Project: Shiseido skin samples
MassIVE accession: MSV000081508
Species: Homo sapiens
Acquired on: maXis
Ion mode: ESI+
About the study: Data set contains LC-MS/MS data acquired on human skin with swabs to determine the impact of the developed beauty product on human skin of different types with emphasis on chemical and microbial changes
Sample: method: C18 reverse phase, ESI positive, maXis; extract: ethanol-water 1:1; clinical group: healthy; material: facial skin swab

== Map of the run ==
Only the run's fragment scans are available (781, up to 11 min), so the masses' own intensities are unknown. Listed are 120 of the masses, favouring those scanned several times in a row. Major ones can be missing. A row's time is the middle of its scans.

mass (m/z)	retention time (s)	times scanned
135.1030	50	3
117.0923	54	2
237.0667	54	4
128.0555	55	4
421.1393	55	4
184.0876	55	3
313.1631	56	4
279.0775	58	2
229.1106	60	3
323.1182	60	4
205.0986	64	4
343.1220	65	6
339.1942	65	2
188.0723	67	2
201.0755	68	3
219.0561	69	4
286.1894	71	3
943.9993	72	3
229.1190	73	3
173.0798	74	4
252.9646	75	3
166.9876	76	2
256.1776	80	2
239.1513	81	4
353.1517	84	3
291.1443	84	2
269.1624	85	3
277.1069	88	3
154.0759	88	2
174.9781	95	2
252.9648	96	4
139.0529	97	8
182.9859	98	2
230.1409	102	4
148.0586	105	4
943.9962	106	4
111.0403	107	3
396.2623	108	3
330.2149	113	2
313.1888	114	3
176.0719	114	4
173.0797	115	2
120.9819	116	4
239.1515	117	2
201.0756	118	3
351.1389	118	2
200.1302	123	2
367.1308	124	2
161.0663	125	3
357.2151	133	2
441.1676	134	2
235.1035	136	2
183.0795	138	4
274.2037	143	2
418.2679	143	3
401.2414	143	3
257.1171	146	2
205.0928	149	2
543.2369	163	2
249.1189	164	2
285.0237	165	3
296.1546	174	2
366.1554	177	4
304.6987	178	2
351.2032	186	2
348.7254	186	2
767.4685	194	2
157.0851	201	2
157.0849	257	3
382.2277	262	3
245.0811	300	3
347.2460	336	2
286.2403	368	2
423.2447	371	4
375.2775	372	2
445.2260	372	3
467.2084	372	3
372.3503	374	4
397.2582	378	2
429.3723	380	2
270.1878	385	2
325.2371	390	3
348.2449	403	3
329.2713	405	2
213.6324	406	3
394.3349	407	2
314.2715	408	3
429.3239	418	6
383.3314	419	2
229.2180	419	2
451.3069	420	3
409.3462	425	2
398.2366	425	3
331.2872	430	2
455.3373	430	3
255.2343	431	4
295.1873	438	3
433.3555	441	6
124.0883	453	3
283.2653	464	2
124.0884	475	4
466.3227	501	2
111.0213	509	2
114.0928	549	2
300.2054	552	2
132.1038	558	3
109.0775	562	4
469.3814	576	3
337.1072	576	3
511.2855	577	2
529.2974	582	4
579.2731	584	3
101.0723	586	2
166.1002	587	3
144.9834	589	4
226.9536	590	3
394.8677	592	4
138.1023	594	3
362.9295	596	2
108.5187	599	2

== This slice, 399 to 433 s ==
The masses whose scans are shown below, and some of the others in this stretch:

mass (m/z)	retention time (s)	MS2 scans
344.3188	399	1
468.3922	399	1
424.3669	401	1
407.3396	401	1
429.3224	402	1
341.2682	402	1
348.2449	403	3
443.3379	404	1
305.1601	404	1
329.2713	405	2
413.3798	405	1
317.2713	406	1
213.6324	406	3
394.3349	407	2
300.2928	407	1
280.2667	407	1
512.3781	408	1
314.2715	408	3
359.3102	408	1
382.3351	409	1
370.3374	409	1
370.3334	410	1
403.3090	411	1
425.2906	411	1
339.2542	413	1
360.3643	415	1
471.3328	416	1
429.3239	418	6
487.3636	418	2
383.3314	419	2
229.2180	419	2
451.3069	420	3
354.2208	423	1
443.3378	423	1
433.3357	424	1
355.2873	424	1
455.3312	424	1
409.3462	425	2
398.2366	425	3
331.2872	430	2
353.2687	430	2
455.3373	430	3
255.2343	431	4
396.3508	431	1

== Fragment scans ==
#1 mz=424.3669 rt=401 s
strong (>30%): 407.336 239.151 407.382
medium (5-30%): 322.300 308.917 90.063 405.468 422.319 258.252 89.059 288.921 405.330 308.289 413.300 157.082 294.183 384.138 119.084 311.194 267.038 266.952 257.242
Best ion formula, uncertain: C22H50NO6+. This scan alone may not settle the call. Much of the strong signal is not assigned to this ion.

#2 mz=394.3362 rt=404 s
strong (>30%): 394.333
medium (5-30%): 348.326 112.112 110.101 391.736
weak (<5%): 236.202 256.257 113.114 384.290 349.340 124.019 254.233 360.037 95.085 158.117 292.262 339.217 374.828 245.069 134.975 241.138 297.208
Best ion formula, uncertain: C24H44NO3+. This scan alone may not settle the call.
Peak formulas, by exact mass:
  m/z 95.085 C7H11+
  m/z 112.112 C7H14N+
  m/z 158.117 C8H16NO2+
  m/z 236.202 C15H26NO+ (loss of C9H18O2)
  m/z 292.262 C19H34NO+ (loss of C5H10O2)
  m/z 348.326 C23H42NO+ (loss of CH2O2)
  m/z 394.333 precursor

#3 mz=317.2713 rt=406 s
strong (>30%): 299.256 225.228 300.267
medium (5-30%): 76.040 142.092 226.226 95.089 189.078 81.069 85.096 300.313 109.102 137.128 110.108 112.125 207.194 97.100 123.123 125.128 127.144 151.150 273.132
Likely formula C18H36O4 ([M+H]+, ion C18H37O4+).
Peak formulas, by exact mass:
  m/z 81.069 C6H9+
  m/z 97.100 C7H13+
  m/z 109.102 C8H13+
  m/z 151.150 C11H19+
  m/z 299.256 C18H35O3+ (loss of H2O)

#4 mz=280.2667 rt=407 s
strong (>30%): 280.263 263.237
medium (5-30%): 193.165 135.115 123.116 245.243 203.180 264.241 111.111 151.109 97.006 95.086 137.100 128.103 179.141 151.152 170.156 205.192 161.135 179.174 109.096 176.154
Best ion formula, uncertain: C18H34NO+. This scan alone may not settle the call.

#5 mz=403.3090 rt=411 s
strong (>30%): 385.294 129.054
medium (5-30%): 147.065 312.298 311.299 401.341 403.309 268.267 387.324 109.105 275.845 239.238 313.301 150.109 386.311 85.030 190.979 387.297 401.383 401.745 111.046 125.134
Best ion formula, uncertain: C22H43O6+. This scan alone may not settle the call.
Peak formulas, by exact mass:
  m/z 85.030 C4H5O2+
  m/z 111.046 C6H7O2+
  m/z 125.134 C9H17+
  m/z 129.054 C6H9O3+
  m/z 147.065 C6H11O4+
  m/z 239.238 C16H31O+ (loss of C6H12O5)
  m/z 385.294 C22H41O5+ (loss of H2O)
  m/z 403.309 precursor

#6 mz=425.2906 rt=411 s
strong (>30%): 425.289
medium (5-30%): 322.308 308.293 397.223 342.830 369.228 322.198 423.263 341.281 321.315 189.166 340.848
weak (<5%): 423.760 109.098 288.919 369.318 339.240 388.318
Best ion formula, uncertain: C22H42NaO6+. This ion alone may not settle the call.

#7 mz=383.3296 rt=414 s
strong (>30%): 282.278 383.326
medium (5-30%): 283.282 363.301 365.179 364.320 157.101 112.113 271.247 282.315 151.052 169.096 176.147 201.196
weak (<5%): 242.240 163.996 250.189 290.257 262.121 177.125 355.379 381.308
Low-mass fragments fit 112.113 C7H14N+. Tentative formulas, best first: C22H43N2O3+, score 0.16. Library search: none.

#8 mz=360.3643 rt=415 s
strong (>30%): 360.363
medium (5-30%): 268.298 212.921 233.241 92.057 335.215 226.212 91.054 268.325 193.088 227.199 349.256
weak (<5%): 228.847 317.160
[M]+ of C25H46N; probably Cetalkonium, CCCCCCCCCCCCCCCC[N+](C)(C)Cc1ccccc1 or a near isomer.

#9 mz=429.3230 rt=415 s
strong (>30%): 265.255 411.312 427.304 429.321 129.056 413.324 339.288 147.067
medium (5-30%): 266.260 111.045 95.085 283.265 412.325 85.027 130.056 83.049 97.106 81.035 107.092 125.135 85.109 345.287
Best ion formula, uncertain: C24H45O6+.
Peak formulas, by exact mass:
  m/z 81.035 C5H5O+
  m/z 83.049 C5H7O+
  m/z 85.027 C4H5O2+
  m/z 95.085 C7H11+
  m/z 111.045 C6H7O2+
  m/z 129.056 C6H9O3+
  m/z 147.067 C6H11O4+
  m/z 265.255 C18H33O+ (loss of C6H12O5)
  m/z 283.265 C18H35O2+ (loss of C6H10O4)
  m/z 339.288 C21H39O3+ (loss of C3H6O3)
  m/z 411.312 C24H43O5+ (loss of H2O)
  m/z 429.321 precursor

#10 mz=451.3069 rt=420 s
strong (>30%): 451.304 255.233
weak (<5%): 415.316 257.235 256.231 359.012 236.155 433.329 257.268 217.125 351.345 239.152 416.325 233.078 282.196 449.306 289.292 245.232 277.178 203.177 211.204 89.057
Best ion formula, uncertain: C24H44NaO6+. This ion alone may not settle the call.
Peak formulas, by exact mass:
  m/z 255.233 C16H31O2+ (loss of C8H13NaO4)
  m/z 451.304 precursor

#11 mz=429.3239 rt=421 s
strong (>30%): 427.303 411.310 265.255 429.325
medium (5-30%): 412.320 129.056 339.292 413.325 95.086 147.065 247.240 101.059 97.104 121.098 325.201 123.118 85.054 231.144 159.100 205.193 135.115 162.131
Best ion formula, uncertain: C24H45O6+.
Peak formulas, by exact mass:
  m/z 95.086 C7H11+
  m/z 101.059 C5H9O2+
  m/z 123.118 C9H15+
  m/z 129.056 C6H9O3+
  m/z 147.065 C6H11O4+
  m/z 159.100 C8H15O3+
  m/z 205.193 C15H25+
  m/z 247.240 C18H31+ (loss of C6H14O6)
  m/z 265.255 C18H33O+ (loss of C6H12O5)
  m/z 339.292 C21H39O3+ (loss of C3H6O3)
  m/z 411.310 C24H43O5+ (loss of H2O)
  m/z 429.325 precursor

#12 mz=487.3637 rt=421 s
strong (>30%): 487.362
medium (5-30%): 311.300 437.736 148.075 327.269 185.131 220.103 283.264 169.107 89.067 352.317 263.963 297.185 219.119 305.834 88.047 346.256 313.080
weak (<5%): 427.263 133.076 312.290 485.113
Best ion formula, uncertain: C25H52NaO7+. This ion alone may not settle the call.

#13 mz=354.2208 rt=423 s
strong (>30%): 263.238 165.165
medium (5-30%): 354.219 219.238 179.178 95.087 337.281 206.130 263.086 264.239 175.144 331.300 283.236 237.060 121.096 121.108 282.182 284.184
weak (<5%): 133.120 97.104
Low-mass fragments fit 165.165 C12H21+, 121.096 C4H13N2O2+, 95.087 C7H11+. No formula scored well. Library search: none.

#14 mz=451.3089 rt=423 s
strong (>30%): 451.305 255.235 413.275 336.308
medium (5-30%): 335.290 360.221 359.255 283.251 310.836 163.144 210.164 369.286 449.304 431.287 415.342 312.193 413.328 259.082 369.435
Best ion formula, uncertain: C24H44NaO6+. This ion alone may not settle the call.

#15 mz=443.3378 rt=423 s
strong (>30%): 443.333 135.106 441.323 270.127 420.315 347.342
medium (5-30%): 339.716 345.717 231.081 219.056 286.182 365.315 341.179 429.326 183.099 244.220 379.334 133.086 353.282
Best ion formula, uncertain: C23H48NaO6+. This ion alone may not settle the call. Much of the strong signal is not assigned to this ion.

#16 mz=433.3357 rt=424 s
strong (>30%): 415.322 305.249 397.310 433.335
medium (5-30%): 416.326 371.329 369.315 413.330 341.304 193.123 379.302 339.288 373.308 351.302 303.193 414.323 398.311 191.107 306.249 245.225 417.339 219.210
Best ion formula, uncertain: C27H45O4+. This scan alone may not settle the call.
Peak formulas, by exact mass:
  m/z 191.107 C12H15O2+
  m/z 193.123 C12H17O2+
  m/z 219.210 C16H27+
  m/z 245.225 C18H29+ (loss of C9H16O4)
  m/z 303.193 C19H27O3+ (loss of C8H18O)
  m/z 305.249 C20H33O2+ (loss of C7H12O2)
  m/z 339.288 C21H39O3+ (loss of C6H6O)
  m/z 341.304 C21H41O3+ (loss of C6H4O)
  m/z 351.302 C26H39+
  m/z 369.315 C26H41O+ (loss of CH2O2 + H2O)
  m/z 371.329 C26H43O+ (loss of CH2O3)
  m/z 373.308 C25H41O2+ (loss of C2H4O2)
  m/z 379.302 C27H39O+ (loss of 3 H2O)
  m/z 397.310 C27H41O2+ (loss of 2 H2O)
  m/z 415.322 C27H43O3+ (loss of H2O)

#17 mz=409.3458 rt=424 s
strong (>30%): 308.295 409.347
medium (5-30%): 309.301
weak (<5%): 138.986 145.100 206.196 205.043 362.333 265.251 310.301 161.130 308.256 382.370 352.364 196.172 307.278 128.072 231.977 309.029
Tentative formulas, best first: C24H45N2O3+, score 0.10. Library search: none.

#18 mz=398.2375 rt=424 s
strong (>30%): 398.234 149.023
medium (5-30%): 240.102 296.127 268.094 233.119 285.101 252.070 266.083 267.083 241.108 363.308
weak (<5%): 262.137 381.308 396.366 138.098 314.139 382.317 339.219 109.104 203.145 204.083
Tentatively Diethylamino hydroxybenzoyl hexyl benzoate, CCCCCCOC(=O)c1ccccc1C(=O)c1ccc(N(CC)CC)cc1O (C24H31NO4, [M+H]+). This scan alone may not settle the call.
Chance of each structure for C24H31NO4 [M+H]+:
  Diethylamino hydroxybenzoyl hexyl benzoate, CCCCCCOC(=O)c1ccccc1C(=O)c1ccc(N(CC)CC)cc1O, p=0.52
  2-[4-[ethyl(octyl)amino]-2-hydroxybenzoyl]benzoic acid, CCCCCCCCN(CC)c1ccc(C(=O)c2ccccc2C(=O)O)c(O)c1, p=0.05
  hexyl 2-[5-(diethylamino)-2-hydroxybenzoyl]benzoate, CCCCCCOC(=O)c1ccccc1C(=O)c1cc(N(CC)CC)ccc1O, p=0.03
  CCN(CC)c1ccc(C(=O)c2ccccc2C(=O)OCC(C)(C)CC)c(O)c1, p=0.03
  hexan-2-yl 2-[4-(diethylamino)-2-hydroxybenzoyl]benzoate, CCCCC(C)OC(=O)c1ccccc1C(=O)c1ccc(N(CC)CC)cc1O, p=0.03
  none of these, p=0.34
Peak formulas, by exact mass:
  m/z 149.023 C8H5O3+
  m/z 203.145 C14H19O+ (loss of C10H13NO3)
  m/z 204.083 C15H10N+
  m/z 233.119 C14H17O3+ (loss of C10H15NO)
  m/z 240.102 C15H14NO2+ (loss of C9H18O2)
  m/z 268.094 C16H14NO3+ (loss of C8H18O)
  m/z 296.127 C18H18NO3+ (loss of C6H14O)
  m/z 314.139 C18H20NO4+ (loss of C6H12)
  m/z 398.234 precursor

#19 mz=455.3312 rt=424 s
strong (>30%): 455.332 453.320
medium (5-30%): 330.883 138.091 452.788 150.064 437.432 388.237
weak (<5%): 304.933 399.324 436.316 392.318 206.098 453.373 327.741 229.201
Best ion formula, uncertain: C24H48NaO6+. This ion alone may not settle the call.

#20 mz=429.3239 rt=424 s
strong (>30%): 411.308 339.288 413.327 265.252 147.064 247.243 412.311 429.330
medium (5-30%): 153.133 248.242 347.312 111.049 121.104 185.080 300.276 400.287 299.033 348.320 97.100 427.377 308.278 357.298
Best ion formula, uncertain: C24H45O6+.
Peak formulas, by exact mass:
  m/z 97.100 C7H13+
  m/z 147.064 C6H11O4+
  m/z 185.080 C9H13O4+
  m/z 247.243 C18H31+ (loss of C6H14O6)
  m/z 265.252 C18H33O+ (loss of C6H12O5)
  m/z 339.288 C21H39O3+ (loss of C3H6O3)
  m/z 347.312 C20H43O4+ (loss of C4H2O2)
  m/z 357.298 C21H41O4+ (loss of C3H4O2)
  m/z 411.308 C24H43O5+ (loss of H2O)

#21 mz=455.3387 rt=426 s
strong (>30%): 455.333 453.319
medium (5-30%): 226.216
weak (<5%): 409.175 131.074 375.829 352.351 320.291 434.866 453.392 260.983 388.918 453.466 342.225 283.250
Best ion formula, uncertain: C24H48NaO6+. This ion alone may not settle the call.

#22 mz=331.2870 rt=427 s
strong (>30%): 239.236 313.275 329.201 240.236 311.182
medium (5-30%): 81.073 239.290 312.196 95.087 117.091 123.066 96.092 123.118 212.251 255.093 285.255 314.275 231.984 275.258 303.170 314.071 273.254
Best ion formula, uncertain: C19H39O4+.
Peak formulas, by exact mass:
  m/z 95.087 C7H11+
  m/z 117.091 C6H13O2+
  m/z 123.066 C4H11O4+
  m/z 123.118 C9H15+
  m/z 239.236 C16H31O+ (loss of C3H8O3)
  m/z 275.258 C16H35O3+ (loss of C3H4O)
  m/z 313.275 C19H37O3+ (loss of H2O)

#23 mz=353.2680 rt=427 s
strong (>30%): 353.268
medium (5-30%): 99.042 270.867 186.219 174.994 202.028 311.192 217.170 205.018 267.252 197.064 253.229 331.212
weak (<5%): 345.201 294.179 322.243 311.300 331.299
The ion is C19H38NaO4+. This ion alone may not settle the call.

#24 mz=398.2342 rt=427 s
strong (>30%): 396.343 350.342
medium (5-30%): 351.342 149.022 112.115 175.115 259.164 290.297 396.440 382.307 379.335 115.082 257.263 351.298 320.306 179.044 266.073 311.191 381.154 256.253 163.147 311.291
The ion is C24H32NO4+. This scan alone may not settle the call. Much of the strong signal is not assigned to this ion.

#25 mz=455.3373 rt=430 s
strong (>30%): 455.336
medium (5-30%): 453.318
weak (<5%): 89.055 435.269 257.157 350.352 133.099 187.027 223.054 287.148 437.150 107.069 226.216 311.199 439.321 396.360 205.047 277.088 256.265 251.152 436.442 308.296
Best ion formula, uncertain: C24H48NaO6+. This ion alone may not settle the call.

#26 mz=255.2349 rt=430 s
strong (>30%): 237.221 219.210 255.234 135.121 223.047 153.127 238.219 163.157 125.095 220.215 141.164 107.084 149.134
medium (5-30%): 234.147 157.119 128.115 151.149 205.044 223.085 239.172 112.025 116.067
The ion is C16H31O2+. This scan alone may not settle the call. Much of the strong signal is not assigned to this ion.

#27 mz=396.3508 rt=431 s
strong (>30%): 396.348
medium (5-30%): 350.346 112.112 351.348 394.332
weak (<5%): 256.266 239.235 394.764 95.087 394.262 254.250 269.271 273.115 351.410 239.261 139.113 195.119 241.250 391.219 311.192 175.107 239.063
Best ion formula, uncertain: C24H46NO3+. This scan alone may not settle the call.
Peak formulas, by exact mass:
  m/z 95.087 C7H11+
  m/z 112.112 C7H14N+
  m/z 139.113 C9H15O+
  m/z 239.235 C16H31O+ (loss of C8H15NO2)
  m/z 254.250 C16H32NO+ (loss of C8H14O2)
  m/z 256.266 C16H34NO+ (loss of C8H12O2)
  m/z 350.346 C23H44NO+ (loss of CH2O2)
  m/z 396.348 precursor

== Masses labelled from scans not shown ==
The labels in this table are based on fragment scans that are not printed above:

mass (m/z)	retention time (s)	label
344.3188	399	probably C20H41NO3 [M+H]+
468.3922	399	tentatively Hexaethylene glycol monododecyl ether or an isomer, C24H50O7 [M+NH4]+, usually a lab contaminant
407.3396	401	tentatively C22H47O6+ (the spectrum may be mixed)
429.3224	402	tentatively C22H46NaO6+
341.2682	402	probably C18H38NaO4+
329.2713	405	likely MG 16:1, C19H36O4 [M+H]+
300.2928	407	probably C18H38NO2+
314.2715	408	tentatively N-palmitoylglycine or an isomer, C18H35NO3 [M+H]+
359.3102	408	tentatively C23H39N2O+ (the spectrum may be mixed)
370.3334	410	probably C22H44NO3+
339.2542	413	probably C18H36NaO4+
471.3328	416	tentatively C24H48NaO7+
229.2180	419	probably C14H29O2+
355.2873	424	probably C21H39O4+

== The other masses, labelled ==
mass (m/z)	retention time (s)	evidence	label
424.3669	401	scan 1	tentatively C22H50NO6+ (the spectrum may be mixed)
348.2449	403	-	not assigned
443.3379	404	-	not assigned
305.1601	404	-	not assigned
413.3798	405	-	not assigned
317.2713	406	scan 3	probably C18H36O4 [M+H]+
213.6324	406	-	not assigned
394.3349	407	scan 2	tentatively C24H44NO3+
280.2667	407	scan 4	tentatively C18H34NO+
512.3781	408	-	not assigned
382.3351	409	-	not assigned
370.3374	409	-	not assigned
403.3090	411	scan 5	tentatively C22H43O6+
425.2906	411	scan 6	tentatively C22H42NaO6+
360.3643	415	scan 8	likely Cetalkonium or an isomer, C25H46N [M]+, usually a lab contaminant
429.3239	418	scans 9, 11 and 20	tentatively C24H45O6+
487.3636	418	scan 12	tentatively C25H52NaO7+
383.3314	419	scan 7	not assigned
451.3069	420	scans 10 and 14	tentatively C24H44NaO6+
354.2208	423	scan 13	not assigned
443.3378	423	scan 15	tentatively C23H48NaO6+ (the spectrum may be mixed)
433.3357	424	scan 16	tentatively C27H45O4+
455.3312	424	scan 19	tentatively C24H48NaO6+
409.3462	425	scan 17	not assigned
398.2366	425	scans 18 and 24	tentatively Diethylamino hydroxybenzoyl hexyl benzoate, C24H31NO4 [M+H]+
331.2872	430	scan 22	tentatively C19H39O4+
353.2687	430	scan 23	probably C19H38NaO4+
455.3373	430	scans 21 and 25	tentatively C24H48NaO6+
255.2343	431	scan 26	probably C16H31O2+ (the spectrum may be mixed)
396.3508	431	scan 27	tentatively C24H46NO3+